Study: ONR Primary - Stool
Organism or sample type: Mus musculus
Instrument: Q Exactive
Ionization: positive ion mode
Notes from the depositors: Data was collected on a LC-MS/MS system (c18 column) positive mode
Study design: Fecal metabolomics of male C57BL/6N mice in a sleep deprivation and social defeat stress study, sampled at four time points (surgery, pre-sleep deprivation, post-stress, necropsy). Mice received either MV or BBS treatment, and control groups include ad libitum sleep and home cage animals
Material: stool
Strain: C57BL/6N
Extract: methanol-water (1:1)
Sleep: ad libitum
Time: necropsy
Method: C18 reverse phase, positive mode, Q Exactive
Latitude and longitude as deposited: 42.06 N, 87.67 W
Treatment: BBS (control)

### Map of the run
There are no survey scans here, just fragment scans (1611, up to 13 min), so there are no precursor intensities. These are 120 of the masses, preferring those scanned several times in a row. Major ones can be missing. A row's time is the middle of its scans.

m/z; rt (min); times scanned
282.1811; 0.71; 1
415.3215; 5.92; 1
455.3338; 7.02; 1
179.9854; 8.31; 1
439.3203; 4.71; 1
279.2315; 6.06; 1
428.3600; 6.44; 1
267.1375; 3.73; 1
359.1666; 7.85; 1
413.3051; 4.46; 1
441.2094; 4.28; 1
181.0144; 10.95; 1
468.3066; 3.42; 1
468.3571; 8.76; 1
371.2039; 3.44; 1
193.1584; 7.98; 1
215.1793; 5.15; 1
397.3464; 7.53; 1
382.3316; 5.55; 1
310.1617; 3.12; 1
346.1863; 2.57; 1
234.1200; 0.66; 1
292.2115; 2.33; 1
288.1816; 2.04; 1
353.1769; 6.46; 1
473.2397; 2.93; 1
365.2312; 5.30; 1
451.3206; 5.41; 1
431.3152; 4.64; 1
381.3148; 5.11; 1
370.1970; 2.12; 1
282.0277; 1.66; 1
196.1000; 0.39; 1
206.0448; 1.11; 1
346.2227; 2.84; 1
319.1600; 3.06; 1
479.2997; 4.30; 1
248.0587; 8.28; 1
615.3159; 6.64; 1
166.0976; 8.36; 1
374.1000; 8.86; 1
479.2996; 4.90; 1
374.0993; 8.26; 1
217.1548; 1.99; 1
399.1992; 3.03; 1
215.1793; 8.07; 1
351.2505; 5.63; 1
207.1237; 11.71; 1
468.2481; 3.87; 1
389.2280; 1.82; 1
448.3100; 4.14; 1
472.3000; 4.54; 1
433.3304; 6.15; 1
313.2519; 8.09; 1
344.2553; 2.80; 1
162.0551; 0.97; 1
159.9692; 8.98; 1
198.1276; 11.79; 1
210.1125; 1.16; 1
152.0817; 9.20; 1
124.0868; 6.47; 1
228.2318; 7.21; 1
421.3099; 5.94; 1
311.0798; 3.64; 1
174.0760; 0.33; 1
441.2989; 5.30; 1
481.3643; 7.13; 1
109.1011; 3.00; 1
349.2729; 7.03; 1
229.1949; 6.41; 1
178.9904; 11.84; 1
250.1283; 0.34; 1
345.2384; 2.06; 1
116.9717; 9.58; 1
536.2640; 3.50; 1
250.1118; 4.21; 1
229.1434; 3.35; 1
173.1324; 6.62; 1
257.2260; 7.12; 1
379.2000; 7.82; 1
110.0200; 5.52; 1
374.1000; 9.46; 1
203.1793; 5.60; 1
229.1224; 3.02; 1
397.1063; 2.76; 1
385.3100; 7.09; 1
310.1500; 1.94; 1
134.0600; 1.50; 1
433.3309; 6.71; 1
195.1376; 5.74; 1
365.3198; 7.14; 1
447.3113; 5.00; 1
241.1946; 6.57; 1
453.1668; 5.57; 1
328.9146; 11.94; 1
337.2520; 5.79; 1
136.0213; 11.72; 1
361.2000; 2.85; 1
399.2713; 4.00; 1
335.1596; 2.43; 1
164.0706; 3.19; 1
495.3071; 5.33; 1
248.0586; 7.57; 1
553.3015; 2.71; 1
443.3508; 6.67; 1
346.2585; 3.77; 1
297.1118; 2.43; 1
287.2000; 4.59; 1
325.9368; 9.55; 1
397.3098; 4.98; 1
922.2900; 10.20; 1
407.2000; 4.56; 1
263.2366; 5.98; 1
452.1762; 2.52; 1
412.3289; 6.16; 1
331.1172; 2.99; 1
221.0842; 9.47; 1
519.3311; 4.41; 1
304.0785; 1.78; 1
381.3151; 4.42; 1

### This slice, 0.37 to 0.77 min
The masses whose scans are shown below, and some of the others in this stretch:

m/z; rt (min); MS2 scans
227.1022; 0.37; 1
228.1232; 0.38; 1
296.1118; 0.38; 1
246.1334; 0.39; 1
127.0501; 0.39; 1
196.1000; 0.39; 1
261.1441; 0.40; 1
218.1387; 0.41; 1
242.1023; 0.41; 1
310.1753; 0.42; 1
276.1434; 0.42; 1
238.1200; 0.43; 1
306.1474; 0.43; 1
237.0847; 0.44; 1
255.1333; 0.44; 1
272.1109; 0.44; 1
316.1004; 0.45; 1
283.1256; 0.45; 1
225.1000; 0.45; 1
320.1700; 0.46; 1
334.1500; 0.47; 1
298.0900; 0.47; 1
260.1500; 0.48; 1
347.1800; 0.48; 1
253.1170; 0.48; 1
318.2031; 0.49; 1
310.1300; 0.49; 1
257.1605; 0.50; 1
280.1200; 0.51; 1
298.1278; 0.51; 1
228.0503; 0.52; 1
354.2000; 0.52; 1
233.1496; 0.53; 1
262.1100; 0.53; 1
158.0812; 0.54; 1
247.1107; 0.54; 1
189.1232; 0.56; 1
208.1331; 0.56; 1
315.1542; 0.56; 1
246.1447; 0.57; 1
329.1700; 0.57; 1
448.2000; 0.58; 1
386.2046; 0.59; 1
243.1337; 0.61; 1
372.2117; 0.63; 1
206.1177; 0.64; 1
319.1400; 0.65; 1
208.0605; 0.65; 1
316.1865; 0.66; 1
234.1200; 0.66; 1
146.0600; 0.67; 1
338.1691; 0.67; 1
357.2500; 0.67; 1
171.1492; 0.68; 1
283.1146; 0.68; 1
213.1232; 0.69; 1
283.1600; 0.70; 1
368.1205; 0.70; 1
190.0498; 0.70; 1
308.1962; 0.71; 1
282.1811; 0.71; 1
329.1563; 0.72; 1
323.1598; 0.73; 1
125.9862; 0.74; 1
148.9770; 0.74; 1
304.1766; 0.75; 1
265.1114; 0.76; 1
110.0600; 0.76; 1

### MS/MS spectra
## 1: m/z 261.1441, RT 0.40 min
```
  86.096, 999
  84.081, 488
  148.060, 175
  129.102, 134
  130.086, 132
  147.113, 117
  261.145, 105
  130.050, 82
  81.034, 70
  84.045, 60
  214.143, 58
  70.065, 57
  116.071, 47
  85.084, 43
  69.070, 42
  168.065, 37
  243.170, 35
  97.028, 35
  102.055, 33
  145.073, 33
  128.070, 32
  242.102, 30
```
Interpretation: Tentative: Leu-Glu (C11H20N2O5, [M+H]+), CC(C)CC(N)C(=O)NC(CCC(=O)O)C(=O)O, or a close isomer. (Carboxylic acids and derivatives).
Assigned peaks:
69.070 C5H9+ (C6H12N2O5 lost)
70.065 C4H8N+ (C7H13NO5 lost)
84.045 C4H6NO+ (C7H15NO4 lost)
84.081 C5H10N+ (C6H11NO5 lost)
86.096 C5H12N+ (C6H9NO5 lost)
102.055 C4H8NO2+ (C7H13NO3 lost)
116.071 C5H10NO2+ (C6H11NO3 lost)
129.102 C6H13N2O+ (C5H8O4 lost)
130.050 C5H8NO3+ (C6H13NO2 lost)
130.086 C6H12NO2+ (C5H9NO3 lost)
147.113 C6H15N2O2+ (C5H6O3 lost)
148.060 C5H10NO4+ (C6H11NO lost)
261.145 C11H21N2O5+ (precursor)

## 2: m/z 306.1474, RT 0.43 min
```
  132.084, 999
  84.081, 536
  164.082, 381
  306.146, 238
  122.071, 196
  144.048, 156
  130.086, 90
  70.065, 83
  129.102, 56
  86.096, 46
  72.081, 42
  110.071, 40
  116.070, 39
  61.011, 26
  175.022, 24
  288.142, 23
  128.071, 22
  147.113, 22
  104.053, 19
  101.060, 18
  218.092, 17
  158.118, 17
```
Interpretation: Small ions: 130.086 C6H12NO2+, 129.102 C6H13N2O+, 122.071 C6H8N3+, 84.081 C5H10N+, 70.065 C4H8N+. Tentative formulas, best first: C12H24N3O4S+, score 0.28.

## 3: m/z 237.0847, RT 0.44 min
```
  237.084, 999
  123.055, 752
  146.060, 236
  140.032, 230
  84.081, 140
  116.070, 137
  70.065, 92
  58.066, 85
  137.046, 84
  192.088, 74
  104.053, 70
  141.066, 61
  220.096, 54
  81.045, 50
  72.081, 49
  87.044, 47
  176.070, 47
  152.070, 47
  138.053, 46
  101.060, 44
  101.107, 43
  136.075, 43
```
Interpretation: Tentative composition C9H14N2NaO4+. Confidence 0.74.
Assigned peaks:
58.066 C3H8N+ (C6H6NNaO4 lost)
70.065 C4H8N+ (C5H6NNaO4 lost)
72.081 C4H10N+ (C5H4NNaO4 lost)
81.045 C4H5N2+ (C5H9NaO4 lost)
84.081 C5H10N+ (C4H4NNaO4 lost)
87.044 C4H7O2+ (C5H7N2NaO2 lost)
101.060 C5H9O2+ (C4H5N2NaO2 lost)
101.107 C5H13N2+ (C4HNaO4 lost)
116.070 C5H10NO2+ (C4H4NNaO2 lost)
123.055 C6H7N2O+ (C3H7NaO3 lost)
136.075 C8H10NO+ (CH4NNaO3 lost)
138.053 C5H9NNaO2+ (C4H5NO2 lost)
140.032 C4H7NNaO3+ (C5H7NO lost)
141.066 C6H9N2O2+ (C3H5NaO2 lost)
146.060 C9H8NO+
152.070 C8H10NO2+ (CH4NNaO2 lost)
237.084 C9H14N2NaO4+ (precursor)

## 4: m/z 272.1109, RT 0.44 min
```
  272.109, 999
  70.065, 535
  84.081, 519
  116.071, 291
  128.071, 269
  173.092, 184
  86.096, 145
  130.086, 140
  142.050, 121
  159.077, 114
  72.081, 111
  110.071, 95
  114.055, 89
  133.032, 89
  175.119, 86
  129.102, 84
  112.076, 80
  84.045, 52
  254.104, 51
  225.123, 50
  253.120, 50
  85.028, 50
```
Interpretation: Tentative composition C10H19NNaO6+. This ion alone may not settle the call. Confidence 0.80.
Assigned peaks:
70.065 C4H8N+
72.081 C4H10N+
84.045 C4H6NO+ (C6H13NaO5 lost)
84.081 C5H10N+ (C5H9NaO6 lost)
85.028 C4H5O2+ (C6H14NNaO4 lost)
86.096 C5H12N+ (C5H7NaO6 lost)
112.076 C6H10NO+ (C4H9NaO5 lost)
114.055 C5H8NO2+ (C5H11NaO4 lost)
116.071 C5H10NO2+ (C5H9NaO4 lost)
128.071 C6H10NO2+ (C4H9NaO4 lost)
130.086 C6H12NO2+ (C4H7NaO4 lost)
142.050 C6H8NO3+
272.109 C10H19NNaO6+ (precursor)

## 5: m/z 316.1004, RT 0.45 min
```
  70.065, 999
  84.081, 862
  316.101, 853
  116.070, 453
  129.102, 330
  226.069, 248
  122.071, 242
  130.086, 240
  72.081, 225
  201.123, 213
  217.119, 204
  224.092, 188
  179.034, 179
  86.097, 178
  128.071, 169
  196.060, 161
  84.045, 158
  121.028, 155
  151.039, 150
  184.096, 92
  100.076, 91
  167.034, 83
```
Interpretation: [M+Na]+ of C11H19NO8; a weak lead is N-Acetylmuramic Acid, CC(=O)NC1C(O)OC(CO)C(O)C1OC(C)C(=O)O or something close to it. Confidence 0.58.
Assigned peaks:
70.065 C4H8N+
72.081 C4H10N+
84.045 C4H6NO+
84.081 C5H10N+
86.097 C5H12N+
100.076 C5H10NO+
116.070 C5H10NO2+
121.028 C7H5O2+
128.071 C6H10NO2+ (C5H9NaO6 lost)
130.086 C6H12NO2+ (C5H7NaO6 lost)
151.039 C8H7O3+
167.034 C8H7O4+
179.034 C9H7O4+
184.096 C9H14NO3+ (C2H5NaO5 lost)
196.060 C9H10NO4+
224.092 C11H14NO4+
226.069 C8H13NNaO5+ (C3H6O3 lost)
316.101 C11H19NNaO8+ (precursor)
Candidates for C11H19NO8 [M+Na]+, with the chance of each:
N-Acetylmuramic Acid, CC(=O)NC1C(O)OC(CO)C(O)C1OC(C)C(=O)O 0.52
other 0.48

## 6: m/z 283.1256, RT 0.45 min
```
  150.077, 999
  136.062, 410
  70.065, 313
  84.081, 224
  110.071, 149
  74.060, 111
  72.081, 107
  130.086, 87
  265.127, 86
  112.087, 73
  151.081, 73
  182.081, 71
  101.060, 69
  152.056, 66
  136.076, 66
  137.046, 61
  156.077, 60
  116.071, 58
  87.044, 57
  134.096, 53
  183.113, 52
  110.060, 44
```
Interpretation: Elutes with scan 1, and together they fit one molecule, C11H20N2O5, as [M+H]+ there and [M+Na]+ here. So this ion is probably C11H20N2NaO5+.

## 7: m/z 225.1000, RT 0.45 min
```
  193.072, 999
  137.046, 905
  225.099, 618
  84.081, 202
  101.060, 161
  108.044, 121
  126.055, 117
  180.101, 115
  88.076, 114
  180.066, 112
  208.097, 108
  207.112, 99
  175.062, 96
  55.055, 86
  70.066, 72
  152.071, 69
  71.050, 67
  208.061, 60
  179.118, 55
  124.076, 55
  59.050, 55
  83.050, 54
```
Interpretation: Losses from the precursor: C2H8NO4P to 84.081. Small ions: 152.071 C8H10NO2+, 137.046 C5H5N4O+, 124.076 C7H10NO+, 108.044 C6H6NO+, 101.060 C5H9O2+, 88.076 C4H10NO+, 84.081 C5H10N+, 83.050 C5H7O+, 71.050 C4H7O+, 70.066 C4H8N+, 59.050 C3H7O+, 55.055 C4H7+.

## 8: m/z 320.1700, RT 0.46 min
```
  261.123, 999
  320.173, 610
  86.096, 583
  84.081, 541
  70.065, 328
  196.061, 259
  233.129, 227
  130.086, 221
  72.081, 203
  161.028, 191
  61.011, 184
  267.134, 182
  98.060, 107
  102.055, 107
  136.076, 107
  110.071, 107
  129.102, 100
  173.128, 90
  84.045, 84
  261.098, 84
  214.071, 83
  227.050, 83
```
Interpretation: Tentative composition C15H22N5O3+. Confidence 0.59.
Assigned peaks:
70.065 C4H8N+
72.081 C4H10N+
84.045 C4H6NO+
84.081 C5H10N+
86.096 C5H12N+
98.060 C5H8NO+
102.055 C4H8NO2+
110.071 C5H8N3+
129.102 C6H13N2O+ (C9H9N3O2 lost)
130.086 C6H12NO2+ (C9H10N4O lost)
136.076 C8H10NO+ (C7H12N4O2 lost)
173.128 C8H17N2O2+ (C7H5N3O lost)
233.129 C13H17N2O2+ (C2H5N3O lost)
261.098 C12H13N4O3+ (C3H9N lost)
261.123 C14H17N2O3+ (CH5N3 lost)
267.134 C11H17N5O3+•
320.173 C15H22N5O3+ (precursor)
Candidates for C15H21N5O3 [M+H]+, with the chance of each:
N=C(N)NCCCC1NC(=O)C(Cc2ccc(O)cc2)NC1=O 0.41
other 0.59

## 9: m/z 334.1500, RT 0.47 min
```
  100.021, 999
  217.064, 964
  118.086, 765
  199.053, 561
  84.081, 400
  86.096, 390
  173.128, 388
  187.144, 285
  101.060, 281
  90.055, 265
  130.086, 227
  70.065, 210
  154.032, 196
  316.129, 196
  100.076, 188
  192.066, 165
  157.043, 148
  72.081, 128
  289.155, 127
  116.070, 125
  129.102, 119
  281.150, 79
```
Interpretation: Small ions: 173.128 C8H17N2O2+, 130.086 C6H12NO2+, 129.102 C6H13N2O+, 118.086 C5H12NO2+, 116.070 C5H10NO2+, 101.060 C5H9O2+, 100.076 C5H10NO+, 90.055 C3H8NO2+, 86.096 C5H12N+, 84.081 C5H10N+, 72.081 C4H10N+, 70.065 C4H8N+.

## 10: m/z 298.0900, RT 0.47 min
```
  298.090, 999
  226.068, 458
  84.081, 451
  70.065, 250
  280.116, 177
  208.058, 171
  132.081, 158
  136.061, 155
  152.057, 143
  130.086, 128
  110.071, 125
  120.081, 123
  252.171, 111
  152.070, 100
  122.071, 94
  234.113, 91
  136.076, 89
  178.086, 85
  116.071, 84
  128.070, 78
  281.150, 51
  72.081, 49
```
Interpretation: Likely formula C11H17NO7 ([M+Na]+, ion C11H17NNaO7+). Confidence 0.77.
Assigned peaks:
70.065 C4H8N+
72.081 C4H10N+
84.081 C5H10N+
116.071 C5H10NO2+ (C6H7NaO5 lost)
120.081 C8H10N+ (C3H7NaO7 lost)
128.070 C6H10NO2+ (C5H7NaO5 lost)
130.086 C6H12NO2+ (C5H5NaO5 lost)
132.081 C9H10N+
136.076 C8H10NO+ (C3H7NaO6 lost)
152.070 C8H10NO2+ (C3H7NaO5 lost)
178.086 C10H12NO2+
208.058 C8H11NNaO4+ (C3H6O3 lost)
226.068 C8H13NNaO5+ (C3H4O2 lost)
298.090 C11H17NNaO7+ (precursor)
Candidates for C11H17NO7 [M+Na]+, with the chance of each:
CC(O)=NC1C2OCC(O2)C(O)C1OC(C)C(=O)O 0.37
CC(=O)NC1C2COC(O2)C(O)C1OC(C)C(=O)O 0.09
C=CC(=O)N(C(C)=O)C1C(O)OC(CO)C(O)C1O 0.06
other 0.48

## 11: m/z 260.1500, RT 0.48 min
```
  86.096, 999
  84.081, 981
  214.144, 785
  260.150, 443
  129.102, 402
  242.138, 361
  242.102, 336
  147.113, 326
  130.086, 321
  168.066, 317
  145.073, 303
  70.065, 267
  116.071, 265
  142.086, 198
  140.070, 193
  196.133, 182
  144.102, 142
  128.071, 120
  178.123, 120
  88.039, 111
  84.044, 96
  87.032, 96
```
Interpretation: Tentative composition C12H22NO5+. Confidence 0.74.
Assigned peaks:
70.065 C4H8N+ (C8H14O5 lost)
84.044 C4H6NO+ (C8H16O4 lost)
84.081 C5H10N+ (C7H12O5 lost)
86.096 C5H12N+ (C7H10O5 lost)
88.039 C3H6NO2+ (C9H16O3 lost)
116.071 C5H10NO2+ (C7H12O3 lost)
128.071 C6H10NO2+ (C6H12O3 lost)
130.086 C6H12NO2+ (C6H10O3 lost)
140.070 C7H10NO2+ (C5H12O3 lost)
142.086 C7H12NO2+ (C5H10O3 lost)
144.102 C7H14NO2+ (C5H8O3 lost)
178.123 C11H16NO+
196.133 C11H18NO2+ (CH2O2 + H2O lost)
214.144 C11H20NO3+ (CH2O2 lost)
242.138 C12H20NO4+ (H2O lost)
260.150 C12H22NO5+ (precursor)

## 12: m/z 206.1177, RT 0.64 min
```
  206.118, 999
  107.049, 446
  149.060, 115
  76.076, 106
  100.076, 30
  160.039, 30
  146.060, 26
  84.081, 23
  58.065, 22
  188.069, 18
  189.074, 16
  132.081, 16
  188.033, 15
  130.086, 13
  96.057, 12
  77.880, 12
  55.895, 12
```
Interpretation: Likely formula C12H15NO2 ([M+H]+, ion C12H16NO2+). Confidence 0.73.
Assigned peaks:
58.065 C3H8N+ (C9H8O2 lost)
76.076 C3H10NO+ (C9H6O lost)
84.081 C5H10N+ (C7H6O2 lost)
100.076 C5H10NO+ (C7H6O lost)
107.049 C7H7O+ (C5H9NO lost)
146.060 C9H8NO+ (C3H8O lost)
149.060 C9H9O2+ (C3H7N lost)
206.118 C12H16NO2+ (precursor)
Candidates, with the chance of each:
N-cyclopropyl-3-(4-hydroxyphenyl)propanamide, O=C(CCc1ccc(O)cc1)NC1CC1 as [M+H]+ 0.43
O=C(CCc1ccc(O)cc1)NCCCO as [M+H-H2O]+ (in silico) 0.03
other 0.54

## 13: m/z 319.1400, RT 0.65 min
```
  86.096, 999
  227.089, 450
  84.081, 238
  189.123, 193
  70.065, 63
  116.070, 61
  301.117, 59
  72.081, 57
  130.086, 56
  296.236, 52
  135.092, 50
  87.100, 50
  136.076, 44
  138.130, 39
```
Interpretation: Tentative composition C15H19N4O4+. The call may need more than this one scan. Confidence 0.72.
Assigned peaks:
70.065 C4H8N+
72.081 C4H10N+
84.081 C5H10N+
86.096 C5H12N+
116.070 C5H10NO2+
130.086 C6H12NO2+ (C9H7N3O2 lost)
135.092 C8H11N2+ (C7H8N2O4 lost)
136.076 C8H10NO+ (C7H9N3O3 lost)
227.089 C9H13N3O4+•
Candidates for C15H18N4O4 [M+H]+, with the chance of each:
NCC(=O)NC(Cc1c[nH]c2ccccc12)C(=O)NCC(=O)O 0.35
other 0.65

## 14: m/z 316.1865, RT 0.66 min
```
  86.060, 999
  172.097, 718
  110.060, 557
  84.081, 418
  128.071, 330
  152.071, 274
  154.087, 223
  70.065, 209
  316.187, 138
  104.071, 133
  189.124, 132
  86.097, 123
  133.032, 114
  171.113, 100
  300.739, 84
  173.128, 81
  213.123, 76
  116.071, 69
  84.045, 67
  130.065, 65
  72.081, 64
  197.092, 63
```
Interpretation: Likely formula C14H25N3O5 ([M+H]+, ion C14H26N3O5+). This scan alone may not settle the call. Confidence 0.79.
Assigned peaks:
70.065 C4H8N+
72.081 C4H10N+
84.045 C4H6NO+
84.081 C5H10N+
86.060 C4H8NO+
86.097 C5H12N+
104.071 C4H10NO2+
110.060 C6H8NO+
116.071 C5H10NO2+
128.071 C6H10NO2+ (C8H16N2O3 lost)
130.065 C9H8N+
152.071 C8H10NO2+ (C6H16N2O3 lost)
154.087 C8H12NO2+ (C6H14N2O3 lost)
171.113 C8H15N2O2+ (C6H11NO3 lost)
172.097 C8H14NO3+ (C6H12N2O2 lost)
173.128 C8H17N2O2+ (C6H9NO3 lost)
189.124 C8H17N2O3+ (C6H9NO2 lost)
197.092 C9H13N2O3+ (C5H13NO2 lost)
213.123 C10H17N2O3+ (C4H9NO2 lost)
316.187 C14H26N3O5+ (precursor)

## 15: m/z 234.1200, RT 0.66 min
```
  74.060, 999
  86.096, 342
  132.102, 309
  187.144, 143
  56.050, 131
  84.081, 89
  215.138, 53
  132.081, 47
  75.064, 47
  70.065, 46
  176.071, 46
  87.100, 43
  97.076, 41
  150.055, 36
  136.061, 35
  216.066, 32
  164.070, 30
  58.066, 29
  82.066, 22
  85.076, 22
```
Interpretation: Small ions: 132.102 C6H14NO2+, 86.096 C5H12N+, 84.081 C5H10N+, 74.060 C3H8NO+, 56.050 C3H6N+.

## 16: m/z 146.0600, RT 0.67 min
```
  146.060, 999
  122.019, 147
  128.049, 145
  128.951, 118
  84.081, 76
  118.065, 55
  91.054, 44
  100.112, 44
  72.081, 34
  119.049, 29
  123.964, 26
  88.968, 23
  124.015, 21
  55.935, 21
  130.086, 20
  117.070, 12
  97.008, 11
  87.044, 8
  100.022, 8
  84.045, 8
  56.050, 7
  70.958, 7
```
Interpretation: The ion is C9H8NO+.

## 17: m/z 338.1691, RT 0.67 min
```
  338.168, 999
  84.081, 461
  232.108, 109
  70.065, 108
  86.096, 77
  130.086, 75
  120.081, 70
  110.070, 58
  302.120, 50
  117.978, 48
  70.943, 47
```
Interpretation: Appears at about the same time as scan 14, and together they fit one molecule, C14H25N3O5, as [M+H]+ there and [M+Na]+ here. From this scan alone: Small ions: 130.086 C6H12NO2+, 120.081 C8H10N+, 86.096 C5H12N+, 84.081 C5H10N+, 70.065 C4H8N+.

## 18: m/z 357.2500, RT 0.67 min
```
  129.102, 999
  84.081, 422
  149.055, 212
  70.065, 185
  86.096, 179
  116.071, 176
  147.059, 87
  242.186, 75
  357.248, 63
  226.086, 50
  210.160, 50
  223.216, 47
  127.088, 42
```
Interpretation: [M+H]+ of C17H32N4O4; a weak lead is Lys-Leu-Pro, CC(C)CC(NC(=O)C(N)CCCCN)C(=O)N1CCCC1C(=O)O or something close to it. Confidence 0.51. Class: Carboxylic acids and derivatives.
Assigned peaks:
70.065 C4H8N+
84.081 C5H10N+
86.096 C5H12N+
116.071 C5H10NO2+
129.102 C6H13N2O+
149.055 C4H9N2O4+
210.160 C11H20N3O+ (C6H13NO3 lost)
223.216 C14H27N2+ (C3H6N2O4 lost)
242.186 C12H24N3O2+ (C5H9NO2 lost)
357.248 C17H33N4O4+ (precursor)
Candidates for C17H32N4O4 [M+H]+, with the chance of each:
Lys-Leu-Pro, CC(C)CC(NC(=O)C(N)CCCCN)C(=O)N1CCCC1C(=O)O 0.21
Lys-Ile-Pro, CCC(C)C(NC(=O)C(N)CCCCN)C(=O)N1CCCC1C(=O)O 0.15
other 0.64

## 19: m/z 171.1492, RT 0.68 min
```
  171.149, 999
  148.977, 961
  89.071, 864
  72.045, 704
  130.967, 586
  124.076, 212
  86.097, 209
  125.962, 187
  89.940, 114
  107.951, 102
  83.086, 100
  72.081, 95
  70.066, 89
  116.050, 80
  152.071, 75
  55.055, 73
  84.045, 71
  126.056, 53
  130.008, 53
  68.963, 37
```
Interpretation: Tentative composition C9H19N2O+.

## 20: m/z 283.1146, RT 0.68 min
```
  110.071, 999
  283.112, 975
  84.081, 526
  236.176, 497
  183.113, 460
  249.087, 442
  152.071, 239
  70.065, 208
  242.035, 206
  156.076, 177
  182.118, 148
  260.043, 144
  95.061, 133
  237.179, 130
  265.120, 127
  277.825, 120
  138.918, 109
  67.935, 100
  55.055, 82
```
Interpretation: Small ions: 156.076 C6H10N3O2+, 110.071 C5H8N3+, 84.081 C5H10N+, 70.065 C4H8N+, 55.055 C4H7+.

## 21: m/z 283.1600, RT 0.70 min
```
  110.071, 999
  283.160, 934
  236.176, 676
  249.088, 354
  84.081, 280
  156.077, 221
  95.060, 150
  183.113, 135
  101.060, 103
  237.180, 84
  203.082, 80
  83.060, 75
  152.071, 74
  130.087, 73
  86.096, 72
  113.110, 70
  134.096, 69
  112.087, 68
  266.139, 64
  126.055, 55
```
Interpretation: Small ions: 110.071 C5H8N3+, 95.060 C5H7N2+, 86.096 C5H12N+, 84.081 C5H10N+, 83.060 C4H7N2+.

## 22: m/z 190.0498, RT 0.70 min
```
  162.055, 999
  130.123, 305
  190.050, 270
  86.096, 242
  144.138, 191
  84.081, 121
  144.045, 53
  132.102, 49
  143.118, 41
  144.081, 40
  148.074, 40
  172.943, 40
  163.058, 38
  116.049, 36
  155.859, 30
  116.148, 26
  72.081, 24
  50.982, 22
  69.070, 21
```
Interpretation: Tentatively Kynurenic acid, O=C(O)c1cc(=O)c2ccccc2[nH]1 (C10H7NO3, [M+H]+). Confidence 0.65. Class: Quinolines and derivatives.
Assigned peaks:
144.045 C9H6NO+ (CH2O2 lost)
162.055 C9H8NO2+ (CO lost)
190.050 C10H8NO3+ (precursor)
Candidates for C10H7NO3 [M+H]+, with the chance of each:
Kynurenic acid, O=C(O)c1cc(=O)c2ccccc2[nH]1 0.65
8-hydroxy-2-quinolinecarboxylic acid, O=C(O)c1ccc2cccc(O)c2n1 0.05
3-Hydroxyquinoline-2-carboxylic acid, O=C(O)c1nc2ccccc2cc1O 0.03
other 0.27

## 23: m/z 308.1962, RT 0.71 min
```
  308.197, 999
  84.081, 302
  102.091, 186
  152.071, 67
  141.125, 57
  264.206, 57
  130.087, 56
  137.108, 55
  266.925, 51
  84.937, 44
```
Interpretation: Tentative composition C16H26N3O3+. Confidence 0.63.
Assigned peaks:
84.081 C5H10N+
102.091 C5H12NO+
130.087 C6H12NO2+ (C10H14N2O lost)
137.108 C8H13N2+ (C8H13NO3 lost)
152.071 C8H10NO2+ (C8H16N2O lost)
264.206 C15H26N3O+ (CO2 lost)
308.197 C16H26N3O3+ (precursor)

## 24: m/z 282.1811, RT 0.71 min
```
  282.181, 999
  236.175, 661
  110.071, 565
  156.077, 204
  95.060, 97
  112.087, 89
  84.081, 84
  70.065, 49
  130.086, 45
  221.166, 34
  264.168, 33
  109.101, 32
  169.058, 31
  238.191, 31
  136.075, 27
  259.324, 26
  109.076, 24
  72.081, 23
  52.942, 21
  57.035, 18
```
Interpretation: [M+H]+ of C14H23N3O3; probably 3-(1H-imidazol-5-yl)-2-(octanoylamino)propanoic acid, CCCCCCCC(=O)NC(Cc1cnc[nH]1)C(=O)O or a near isomer. Confidence 0.80. Class: Carboxylic acids and derivatives.
Assigned peaks:
70.065 C4H8N+
84.081 C5H10N+ (C9H14N2O3 lost)
95.060 C5H7N2+ (C9H17NO3 lost)
109.101 C8H13+ (C6H11N3O3 lost)
110.071 C5H8N3+ (C9H16O3 lost)
112.087 C5H10N3+ (C9H14O3 lost)
130.086 C6H12NO2+ (C8H12N2O lost)
136.075 C8H10NO+ (C6H14N2O2 lost)
156.077 C6H10N3O2+ (C8H14O lost)
221.166 C13H21N2O+ (CH3NO2 lost)
236.175 C13H22N3O+ (CH2O2 lost)
238.191 C13H24N3O+ (CO2 lost)
282.181 C14H24N3O3+ (precursor)
Candidates for C14H23N3O3 [M+H]+, with the chance of each:
3-(1H-imidazol-5-yl)-2-(octanoylamino)propanoic acid, CCCCCCCC(=O)NC(Cc1cnc[nH]1)C(=O)O 0.21
other 0.79

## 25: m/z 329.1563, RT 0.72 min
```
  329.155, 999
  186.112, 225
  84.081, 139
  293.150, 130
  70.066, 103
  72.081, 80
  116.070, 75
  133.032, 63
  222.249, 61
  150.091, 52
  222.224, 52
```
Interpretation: Small ions: 116.070 C5H10NO2+, 84.081 C5H10N+, 72.081 C4H10N+, 70.066 C4H8N+.

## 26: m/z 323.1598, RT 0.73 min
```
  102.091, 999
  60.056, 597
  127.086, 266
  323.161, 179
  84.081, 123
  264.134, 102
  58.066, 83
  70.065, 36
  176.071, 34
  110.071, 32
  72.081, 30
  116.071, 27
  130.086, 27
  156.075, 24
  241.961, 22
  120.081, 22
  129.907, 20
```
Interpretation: Small ions: 127.086 C6H11N2O+, 102.091 C5H12NO+, 84.081 C5H10N+, 58.066 C3H8N+.

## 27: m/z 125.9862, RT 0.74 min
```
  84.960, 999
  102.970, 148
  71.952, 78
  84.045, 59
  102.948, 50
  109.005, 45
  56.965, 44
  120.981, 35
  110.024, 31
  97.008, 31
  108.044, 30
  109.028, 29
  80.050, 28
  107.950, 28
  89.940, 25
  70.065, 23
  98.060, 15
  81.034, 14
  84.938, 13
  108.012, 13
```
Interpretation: Likely calcium adduct ion: CaC3H4NO2+. Confidence 0.65.

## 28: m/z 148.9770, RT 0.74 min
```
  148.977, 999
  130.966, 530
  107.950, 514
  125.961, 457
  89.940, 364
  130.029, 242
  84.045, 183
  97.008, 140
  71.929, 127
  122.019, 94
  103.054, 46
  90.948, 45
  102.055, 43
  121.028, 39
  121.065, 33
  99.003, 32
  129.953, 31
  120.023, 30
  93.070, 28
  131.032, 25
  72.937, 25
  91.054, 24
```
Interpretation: Likely inorganic or metal-containing ion. Confidence 0.80.

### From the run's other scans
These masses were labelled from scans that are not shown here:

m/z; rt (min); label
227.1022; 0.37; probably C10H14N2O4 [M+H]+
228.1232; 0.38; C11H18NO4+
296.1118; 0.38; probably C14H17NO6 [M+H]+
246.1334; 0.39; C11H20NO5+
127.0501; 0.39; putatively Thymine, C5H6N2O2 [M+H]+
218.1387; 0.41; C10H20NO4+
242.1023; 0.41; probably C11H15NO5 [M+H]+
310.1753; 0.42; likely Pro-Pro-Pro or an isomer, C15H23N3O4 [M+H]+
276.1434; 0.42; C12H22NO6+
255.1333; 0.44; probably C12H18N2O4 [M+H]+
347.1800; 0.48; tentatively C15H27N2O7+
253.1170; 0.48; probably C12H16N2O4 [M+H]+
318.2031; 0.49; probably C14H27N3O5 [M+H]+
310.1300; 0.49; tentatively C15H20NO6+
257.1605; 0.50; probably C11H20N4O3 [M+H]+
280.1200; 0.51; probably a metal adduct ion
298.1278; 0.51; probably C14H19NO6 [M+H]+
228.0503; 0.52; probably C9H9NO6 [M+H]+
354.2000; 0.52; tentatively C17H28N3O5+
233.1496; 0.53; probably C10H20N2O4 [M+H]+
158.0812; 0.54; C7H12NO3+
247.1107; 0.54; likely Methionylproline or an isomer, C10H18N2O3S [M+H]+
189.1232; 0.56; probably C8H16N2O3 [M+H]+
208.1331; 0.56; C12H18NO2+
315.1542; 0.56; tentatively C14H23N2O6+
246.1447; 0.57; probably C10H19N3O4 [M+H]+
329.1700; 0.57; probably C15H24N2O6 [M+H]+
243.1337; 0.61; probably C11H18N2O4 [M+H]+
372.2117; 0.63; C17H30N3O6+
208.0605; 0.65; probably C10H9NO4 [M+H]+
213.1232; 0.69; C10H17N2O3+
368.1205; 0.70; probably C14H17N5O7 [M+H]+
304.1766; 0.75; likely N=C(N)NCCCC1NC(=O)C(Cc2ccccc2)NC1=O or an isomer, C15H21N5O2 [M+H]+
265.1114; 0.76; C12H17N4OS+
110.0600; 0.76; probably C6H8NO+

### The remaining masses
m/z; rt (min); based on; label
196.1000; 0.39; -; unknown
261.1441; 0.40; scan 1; tentatively Leu-Glu or an isomer, C11H20N2O5 [M+H]+
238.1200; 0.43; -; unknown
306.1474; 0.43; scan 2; unknown
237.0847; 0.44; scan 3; tentatively C9H14N2NaO4+
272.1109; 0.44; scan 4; tentatively C10H19NNaO6+
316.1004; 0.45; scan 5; tentatively N-Acetylmuramic Acid or an isomer, C11H19NO8 [M+Na]+
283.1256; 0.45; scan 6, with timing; probably [M+Na]+ of the molecule that gives 261.1441 (tentatively Leu-Glu or an isomer)
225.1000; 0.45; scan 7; unknown
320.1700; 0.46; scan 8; tentatively C15H22N5O3+
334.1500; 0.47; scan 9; unknown
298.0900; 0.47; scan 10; probably C11H17NO7 [M+Na]+
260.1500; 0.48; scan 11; tentatively C12H22NO5+
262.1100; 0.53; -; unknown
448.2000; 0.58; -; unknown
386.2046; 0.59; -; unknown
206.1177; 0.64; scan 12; probably C12H15NO2 [M+H]+
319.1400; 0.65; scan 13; tentatively C15H19N4O4+
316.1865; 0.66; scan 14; probably C14H25N3O5 [M+H]+
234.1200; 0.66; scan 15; unknown
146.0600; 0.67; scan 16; probably C9H8NO+
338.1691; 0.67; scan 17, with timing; probably [M+Na]+ of the molecule that gives 316.1865 (C14H25N3O5)
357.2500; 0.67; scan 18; tentatively Lys-Leu-Pro or an isomer, C17H32N4O4 [M+H]+
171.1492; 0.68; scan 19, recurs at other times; tentatively C9H19N2O+ (perhaps background, or a peak's tail)
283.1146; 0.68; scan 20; unknown
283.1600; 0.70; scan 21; unknown
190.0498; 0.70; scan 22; tentatively Kynurenic acid, C10H7NO3 [M+H]+
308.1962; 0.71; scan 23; tentatively C16H26N3O3+
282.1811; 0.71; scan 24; likely 3-(1H-imidazol-5-yl)-2-(octanoylamino)propanoic acid or an isomer, C14H23N3O3 [M+H]+
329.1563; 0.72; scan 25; unknown
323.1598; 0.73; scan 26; unknown
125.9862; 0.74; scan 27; probably a calcium adduct ion
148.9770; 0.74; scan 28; probably an inorganic or metal-containing ion

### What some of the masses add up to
- At 0.40 min, 2 masses probably come from one molecule, tentatively Leu-Glu or an isomer (C11H20N2O5): 261.1441 [M+H]+ and 283.1256 [M+Na]+.
- At 0.66 min, 2 masses probably come from one molecule, C14H25N3O5: 316.1865 [M+H]+ and 338.1691 [M+Na]+.